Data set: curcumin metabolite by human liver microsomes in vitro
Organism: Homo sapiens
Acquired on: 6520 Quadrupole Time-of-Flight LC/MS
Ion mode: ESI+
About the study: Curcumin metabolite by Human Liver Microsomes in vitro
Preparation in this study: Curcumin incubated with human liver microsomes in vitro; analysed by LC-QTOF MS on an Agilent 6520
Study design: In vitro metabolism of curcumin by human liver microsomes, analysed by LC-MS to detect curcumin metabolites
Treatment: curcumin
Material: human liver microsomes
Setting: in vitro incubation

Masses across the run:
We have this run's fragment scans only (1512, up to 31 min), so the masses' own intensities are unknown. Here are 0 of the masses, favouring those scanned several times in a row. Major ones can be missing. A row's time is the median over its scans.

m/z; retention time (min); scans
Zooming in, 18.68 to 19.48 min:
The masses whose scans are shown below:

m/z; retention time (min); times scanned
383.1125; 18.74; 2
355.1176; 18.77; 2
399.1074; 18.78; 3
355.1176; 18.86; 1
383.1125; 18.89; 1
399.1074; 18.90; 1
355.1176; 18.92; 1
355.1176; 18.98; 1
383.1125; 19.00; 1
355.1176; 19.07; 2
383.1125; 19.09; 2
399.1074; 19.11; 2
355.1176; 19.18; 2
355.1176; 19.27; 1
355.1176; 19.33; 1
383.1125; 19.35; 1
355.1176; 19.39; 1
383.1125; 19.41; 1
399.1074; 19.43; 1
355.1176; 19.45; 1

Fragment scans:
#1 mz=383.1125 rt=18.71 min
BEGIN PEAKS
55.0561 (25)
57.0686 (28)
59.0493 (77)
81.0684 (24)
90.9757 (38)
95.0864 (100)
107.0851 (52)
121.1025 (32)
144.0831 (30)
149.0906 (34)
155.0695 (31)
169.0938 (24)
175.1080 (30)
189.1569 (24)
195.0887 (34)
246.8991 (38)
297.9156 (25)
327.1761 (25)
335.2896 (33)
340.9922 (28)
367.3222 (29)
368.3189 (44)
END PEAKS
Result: Low-mass fragments fit 107.0851 C8H11+, 59.0493 C3H7O+.

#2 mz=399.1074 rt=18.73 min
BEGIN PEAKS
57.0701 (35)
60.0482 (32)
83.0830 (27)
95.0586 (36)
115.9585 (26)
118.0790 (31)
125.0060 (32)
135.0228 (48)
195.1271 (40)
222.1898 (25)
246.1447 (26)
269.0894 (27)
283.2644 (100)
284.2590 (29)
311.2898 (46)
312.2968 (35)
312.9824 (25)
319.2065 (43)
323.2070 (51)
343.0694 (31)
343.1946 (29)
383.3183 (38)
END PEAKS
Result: Low-mass fragments fit 57.0701 C4H9+.

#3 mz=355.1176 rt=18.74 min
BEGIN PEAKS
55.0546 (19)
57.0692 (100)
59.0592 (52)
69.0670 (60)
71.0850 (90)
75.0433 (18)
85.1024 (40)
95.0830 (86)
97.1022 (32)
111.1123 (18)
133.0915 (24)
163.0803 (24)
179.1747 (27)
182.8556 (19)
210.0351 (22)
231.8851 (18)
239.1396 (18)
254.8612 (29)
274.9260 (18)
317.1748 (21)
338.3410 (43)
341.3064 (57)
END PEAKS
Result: Low-mass fragments fit 75.0433 C3H7O2+, 71.0850 C5H11+, 59.0592 C2H7N2+, 57.0692 C4H9+, 55.0546 C4H7+.

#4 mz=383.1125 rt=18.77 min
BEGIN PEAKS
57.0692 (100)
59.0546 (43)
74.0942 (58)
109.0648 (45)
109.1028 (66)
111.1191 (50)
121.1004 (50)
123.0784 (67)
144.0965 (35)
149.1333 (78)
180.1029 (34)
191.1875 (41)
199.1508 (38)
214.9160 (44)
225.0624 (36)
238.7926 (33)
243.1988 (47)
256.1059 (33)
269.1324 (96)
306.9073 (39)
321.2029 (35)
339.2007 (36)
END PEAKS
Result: Ion formula probably C21H19O7+. Some main peaks are unassigned, so the spectrum may be mixed.

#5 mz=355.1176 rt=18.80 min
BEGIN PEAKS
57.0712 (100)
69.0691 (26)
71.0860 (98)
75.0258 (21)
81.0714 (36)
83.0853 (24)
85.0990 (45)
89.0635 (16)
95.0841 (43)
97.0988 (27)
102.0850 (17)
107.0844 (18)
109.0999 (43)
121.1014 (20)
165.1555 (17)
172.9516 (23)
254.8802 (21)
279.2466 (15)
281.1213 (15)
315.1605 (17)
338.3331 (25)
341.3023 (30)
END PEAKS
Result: Low-mass fragments fit 121.1014 C9H13+, 107.0844 C8H11+, 83.0853 C6H11+, 71.0860 C5H11+, 69.0691 C5H9+.

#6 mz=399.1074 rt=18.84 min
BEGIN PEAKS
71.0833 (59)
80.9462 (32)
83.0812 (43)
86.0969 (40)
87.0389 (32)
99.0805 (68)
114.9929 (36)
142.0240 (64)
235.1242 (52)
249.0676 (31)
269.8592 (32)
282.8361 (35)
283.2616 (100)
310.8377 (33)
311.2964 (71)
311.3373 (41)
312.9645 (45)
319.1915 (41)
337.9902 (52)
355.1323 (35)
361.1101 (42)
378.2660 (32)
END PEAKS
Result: Low-mass fragments fit 99.0805 C6H11O+, 86.0969 C5H12N+. Often a marker: 86.0969 (leucine or isoleucine immonium); isomers are possible.

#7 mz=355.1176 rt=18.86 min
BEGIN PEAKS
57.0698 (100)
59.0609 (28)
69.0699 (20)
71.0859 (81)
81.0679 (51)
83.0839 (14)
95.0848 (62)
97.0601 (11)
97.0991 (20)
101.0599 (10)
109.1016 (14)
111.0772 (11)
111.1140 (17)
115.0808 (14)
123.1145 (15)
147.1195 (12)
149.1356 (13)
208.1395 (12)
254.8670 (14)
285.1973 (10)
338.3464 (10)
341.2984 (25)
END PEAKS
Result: Ion formula probably C20H19O6+. Estimated probability 0.57.
Peak formulas, by exact mass:
  109.1016: C8H13+
  101.0599: C5H9O2+
  95.0848: C7H11+
  71.0859: C5H11+
  69.0699: C5H9+
  57.0698: C4H9+

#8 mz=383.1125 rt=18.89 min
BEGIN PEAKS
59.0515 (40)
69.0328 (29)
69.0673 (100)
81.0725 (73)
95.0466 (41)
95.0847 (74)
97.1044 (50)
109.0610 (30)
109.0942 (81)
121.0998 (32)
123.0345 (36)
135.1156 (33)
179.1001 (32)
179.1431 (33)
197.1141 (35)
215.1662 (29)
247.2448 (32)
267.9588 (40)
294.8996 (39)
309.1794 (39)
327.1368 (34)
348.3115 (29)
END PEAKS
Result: Low-mass fragments fit 135.1156 C10H15+, 95.0847 C7H11+.

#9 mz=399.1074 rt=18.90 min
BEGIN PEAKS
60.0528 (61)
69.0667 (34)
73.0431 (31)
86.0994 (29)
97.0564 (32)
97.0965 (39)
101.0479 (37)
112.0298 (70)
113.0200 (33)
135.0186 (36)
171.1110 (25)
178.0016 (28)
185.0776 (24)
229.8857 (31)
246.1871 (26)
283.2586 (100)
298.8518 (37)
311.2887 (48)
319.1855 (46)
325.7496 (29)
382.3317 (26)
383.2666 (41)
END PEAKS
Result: Not annotated.

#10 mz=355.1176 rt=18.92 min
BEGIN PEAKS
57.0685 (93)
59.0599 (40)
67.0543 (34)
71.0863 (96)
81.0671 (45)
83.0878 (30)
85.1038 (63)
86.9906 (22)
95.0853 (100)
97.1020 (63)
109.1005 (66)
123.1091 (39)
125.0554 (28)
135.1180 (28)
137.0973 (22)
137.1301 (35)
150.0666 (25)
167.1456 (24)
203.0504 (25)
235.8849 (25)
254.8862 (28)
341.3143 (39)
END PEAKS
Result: Ion formula probably C20H19O6+.

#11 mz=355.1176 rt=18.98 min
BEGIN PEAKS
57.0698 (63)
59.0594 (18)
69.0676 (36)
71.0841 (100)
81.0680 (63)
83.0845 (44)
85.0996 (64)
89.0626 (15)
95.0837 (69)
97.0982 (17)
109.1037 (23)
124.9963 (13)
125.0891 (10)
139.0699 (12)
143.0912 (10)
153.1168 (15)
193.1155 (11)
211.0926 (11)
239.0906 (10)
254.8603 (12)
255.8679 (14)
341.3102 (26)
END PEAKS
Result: Low-mass fragments fit 83.0845 C6H11+, 59.0594 C2H7N2+, 57.0698 C4H9+.

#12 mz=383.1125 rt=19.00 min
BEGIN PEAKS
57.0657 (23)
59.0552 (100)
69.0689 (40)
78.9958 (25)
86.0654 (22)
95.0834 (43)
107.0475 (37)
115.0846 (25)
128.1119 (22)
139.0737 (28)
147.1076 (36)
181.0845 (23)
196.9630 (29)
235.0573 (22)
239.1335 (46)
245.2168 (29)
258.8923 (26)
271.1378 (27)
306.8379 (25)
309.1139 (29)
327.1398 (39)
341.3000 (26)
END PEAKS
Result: Low-mass fragments fit 69.0689 C5H9+.

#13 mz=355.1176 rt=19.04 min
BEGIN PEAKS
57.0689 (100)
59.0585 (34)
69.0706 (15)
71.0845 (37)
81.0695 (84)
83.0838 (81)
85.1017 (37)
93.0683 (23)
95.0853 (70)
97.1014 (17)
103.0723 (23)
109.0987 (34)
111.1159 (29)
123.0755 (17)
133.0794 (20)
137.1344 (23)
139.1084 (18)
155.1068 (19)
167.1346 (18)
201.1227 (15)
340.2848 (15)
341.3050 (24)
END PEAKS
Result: Ion formula probably C20H19O6+. Some main peaks are unassigned, so the spectrum may be mixed.

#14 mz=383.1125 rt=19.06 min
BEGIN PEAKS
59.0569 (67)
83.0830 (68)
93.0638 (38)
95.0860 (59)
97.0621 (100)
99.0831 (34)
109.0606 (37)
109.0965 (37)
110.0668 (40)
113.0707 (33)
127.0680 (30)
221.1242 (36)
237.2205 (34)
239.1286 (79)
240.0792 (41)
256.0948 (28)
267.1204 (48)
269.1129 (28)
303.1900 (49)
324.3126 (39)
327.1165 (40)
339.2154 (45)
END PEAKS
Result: Low-mass fragments fit 113.0707 C5H9N2O+, 95.0860 C7H11+.

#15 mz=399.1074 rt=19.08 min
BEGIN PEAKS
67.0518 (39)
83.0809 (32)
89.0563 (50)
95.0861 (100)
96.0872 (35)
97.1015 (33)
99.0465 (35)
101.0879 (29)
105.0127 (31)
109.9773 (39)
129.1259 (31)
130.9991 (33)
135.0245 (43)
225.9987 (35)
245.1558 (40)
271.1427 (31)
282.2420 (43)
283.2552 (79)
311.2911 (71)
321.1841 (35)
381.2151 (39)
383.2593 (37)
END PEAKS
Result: Low-mass fragments fit 97.1015 C7H13+, 95.0861 C7H11+.

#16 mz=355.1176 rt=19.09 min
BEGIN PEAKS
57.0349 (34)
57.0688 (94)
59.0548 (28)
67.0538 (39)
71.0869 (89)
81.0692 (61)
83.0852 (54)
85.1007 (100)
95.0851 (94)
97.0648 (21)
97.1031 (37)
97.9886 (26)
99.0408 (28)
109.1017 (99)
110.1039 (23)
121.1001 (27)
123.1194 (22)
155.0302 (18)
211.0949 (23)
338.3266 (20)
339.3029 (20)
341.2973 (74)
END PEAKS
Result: Ion formula probably C20H19O6+.

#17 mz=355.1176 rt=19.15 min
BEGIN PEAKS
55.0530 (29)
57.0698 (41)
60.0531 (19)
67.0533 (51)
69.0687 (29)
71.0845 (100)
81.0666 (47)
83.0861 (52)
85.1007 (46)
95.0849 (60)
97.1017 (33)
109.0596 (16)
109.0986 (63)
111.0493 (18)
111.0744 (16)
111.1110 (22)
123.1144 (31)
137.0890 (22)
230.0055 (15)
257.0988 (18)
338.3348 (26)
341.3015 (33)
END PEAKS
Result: Ion formula probably C20H19O6+.

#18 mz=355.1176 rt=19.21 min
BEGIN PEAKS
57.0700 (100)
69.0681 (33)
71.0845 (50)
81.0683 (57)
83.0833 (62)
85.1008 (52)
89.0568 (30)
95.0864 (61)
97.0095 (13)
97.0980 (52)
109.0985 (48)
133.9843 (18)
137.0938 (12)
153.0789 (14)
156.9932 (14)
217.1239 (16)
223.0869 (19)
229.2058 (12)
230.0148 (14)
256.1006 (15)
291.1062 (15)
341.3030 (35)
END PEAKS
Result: Ion formula probably C20H19O6+. Some main peaks are unassigned, so the spectrum may be mixed.

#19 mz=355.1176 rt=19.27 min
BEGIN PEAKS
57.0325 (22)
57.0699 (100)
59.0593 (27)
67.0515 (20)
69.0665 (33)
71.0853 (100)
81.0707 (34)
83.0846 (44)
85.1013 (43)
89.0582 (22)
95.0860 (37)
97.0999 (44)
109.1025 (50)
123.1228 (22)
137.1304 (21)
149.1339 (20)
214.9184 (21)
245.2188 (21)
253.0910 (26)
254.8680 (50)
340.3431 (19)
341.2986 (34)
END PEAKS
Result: Ion formula probably C20H19O6+.

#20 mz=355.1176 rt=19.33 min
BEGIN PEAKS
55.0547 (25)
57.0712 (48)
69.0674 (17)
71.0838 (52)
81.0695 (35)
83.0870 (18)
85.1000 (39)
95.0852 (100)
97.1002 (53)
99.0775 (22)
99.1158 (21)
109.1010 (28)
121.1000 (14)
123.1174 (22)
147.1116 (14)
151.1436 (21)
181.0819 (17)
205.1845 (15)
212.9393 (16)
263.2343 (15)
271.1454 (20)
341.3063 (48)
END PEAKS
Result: Ion formula probably C20H19O6+. This scan alone may not settle the call.

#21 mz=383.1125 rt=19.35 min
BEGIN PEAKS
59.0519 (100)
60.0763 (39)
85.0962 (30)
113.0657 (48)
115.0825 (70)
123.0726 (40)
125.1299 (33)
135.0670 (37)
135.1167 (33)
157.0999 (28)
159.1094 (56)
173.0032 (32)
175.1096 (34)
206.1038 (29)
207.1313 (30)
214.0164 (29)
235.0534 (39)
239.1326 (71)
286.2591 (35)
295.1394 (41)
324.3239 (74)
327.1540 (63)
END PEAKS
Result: Low-mass fragments fit 157.0999 C12H13+, 135.1167 C10H15+.

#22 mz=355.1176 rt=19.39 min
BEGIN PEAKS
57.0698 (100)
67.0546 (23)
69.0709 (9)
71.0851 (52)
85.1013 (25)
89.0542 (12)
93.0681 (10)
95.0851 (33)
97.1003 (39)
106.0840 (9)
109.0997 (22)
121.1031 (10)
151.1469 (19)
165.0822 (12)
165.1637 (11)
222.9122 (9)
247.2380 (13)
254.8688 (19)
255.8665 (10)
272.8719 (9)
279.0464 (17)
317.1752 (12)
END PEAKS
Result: Ion formula probably C20H19O6+.

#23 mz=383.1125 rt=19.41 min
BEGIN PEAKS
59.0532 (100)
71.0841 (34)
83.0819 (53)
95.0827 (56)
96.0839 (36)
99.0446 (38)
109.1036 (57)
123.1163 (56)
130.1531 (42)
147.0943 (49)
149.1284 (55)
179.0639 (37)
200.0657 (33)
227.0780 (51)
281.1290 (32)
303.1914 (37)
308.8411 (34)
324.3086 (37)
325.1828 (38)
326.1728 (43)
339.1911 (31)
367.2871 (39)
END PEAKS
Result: Low-mass fragments fit 123.1163 C9H15+, 99.0446 C5H7O2+.

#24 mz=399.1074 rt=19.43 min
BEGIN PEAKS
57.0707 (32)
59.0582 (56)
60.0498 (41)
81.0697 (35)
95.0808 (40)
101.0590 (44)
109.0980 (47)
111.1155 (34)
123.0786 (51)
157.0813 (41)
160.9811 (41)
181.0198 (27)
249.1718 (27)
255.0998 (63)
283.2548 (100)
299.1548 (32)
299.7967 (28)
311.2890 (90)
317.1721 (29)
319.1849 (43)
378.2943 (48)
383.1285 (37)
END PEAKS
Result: Low-mass fragments fit 81.0697 C6H9+, 57.0707 C4H9+.

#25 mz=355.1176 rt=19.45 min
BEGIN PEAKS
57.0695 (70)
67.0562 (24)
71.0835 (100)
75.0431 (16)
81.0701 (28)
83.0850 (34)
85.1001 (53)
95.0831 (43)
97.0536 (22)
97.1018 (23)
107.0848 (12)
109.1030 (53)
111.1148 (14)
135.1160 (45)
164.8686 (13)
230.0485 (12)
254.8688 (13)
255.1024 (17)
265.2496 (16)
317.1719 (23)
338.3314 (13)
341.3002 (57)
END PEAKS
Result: Ion formula probably C20H19O6+. Some main peaks are unassigned, so the spectrum may be mixed.

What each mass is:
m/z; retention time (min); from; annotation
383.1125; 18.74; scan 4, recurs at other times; tentatively C21H19O7+ (the spectrum may be mixed) (perhaps background, or a peak's tail)
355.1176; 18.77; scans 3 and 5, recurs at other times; unknown (perhaps background, or a peak's tail)
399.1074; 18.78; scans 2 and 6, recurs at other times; unknown (perhaps background, or a peak's tail)
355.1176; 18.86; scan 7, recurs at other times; tentatively C20H19O6+ (perhaps background, or a peak's tail)
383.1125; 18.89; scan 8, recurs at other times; unknown (perhaps background, or a peak's tail)
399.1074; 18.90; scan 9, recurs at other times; unknown (perhaps background, or a peak's tail)
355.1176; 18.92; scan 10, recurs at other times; tentatively C20H19O6+ (perhaps background, or a peak's tail)
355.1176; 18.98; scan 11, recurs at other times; unknown (perhaps background, or a peak's tail)
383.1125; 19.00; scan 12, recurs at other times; unknown (perhaps background, or a peak's tail)
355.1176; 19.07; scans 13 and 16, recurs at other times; tentatively C20H19O6+ (the spectrum may be mixed) (perhaps background, or a peak's tail)
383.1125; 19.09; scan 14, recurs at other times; unknown (perhaps background, or a peak's tail)
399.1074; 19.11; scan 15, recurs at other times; unknown (perhaps background, or a peak's tail)
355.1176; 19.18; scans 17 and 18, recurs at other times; tentatively C20H19O6+ (perhaps background, or a peak's tail)
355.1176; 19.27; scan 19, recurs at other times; tentatively C20H19O6+ (perhaps background, or a peak's tail)
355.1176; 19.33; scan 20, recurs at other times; tentatively C20H19O6+ (perhaps background, or a peak's tail)
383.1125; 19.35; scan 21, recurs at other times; unknown (perhaps background, or a peak's tail)
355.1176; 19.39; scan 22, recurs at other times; tentatively C20H19O6+ (perhaps background, or a peak's tail)
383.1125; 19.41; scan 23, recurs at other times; unknown (perhaps background, or a peak's tail)
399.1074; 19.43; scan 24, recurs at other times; unknown (perhaps background, or a peak's tail)
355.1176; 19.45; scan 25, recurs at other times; tentatively C20H19O6+ (the spectrum may be mixed) (perhaps background, or a peak's tail)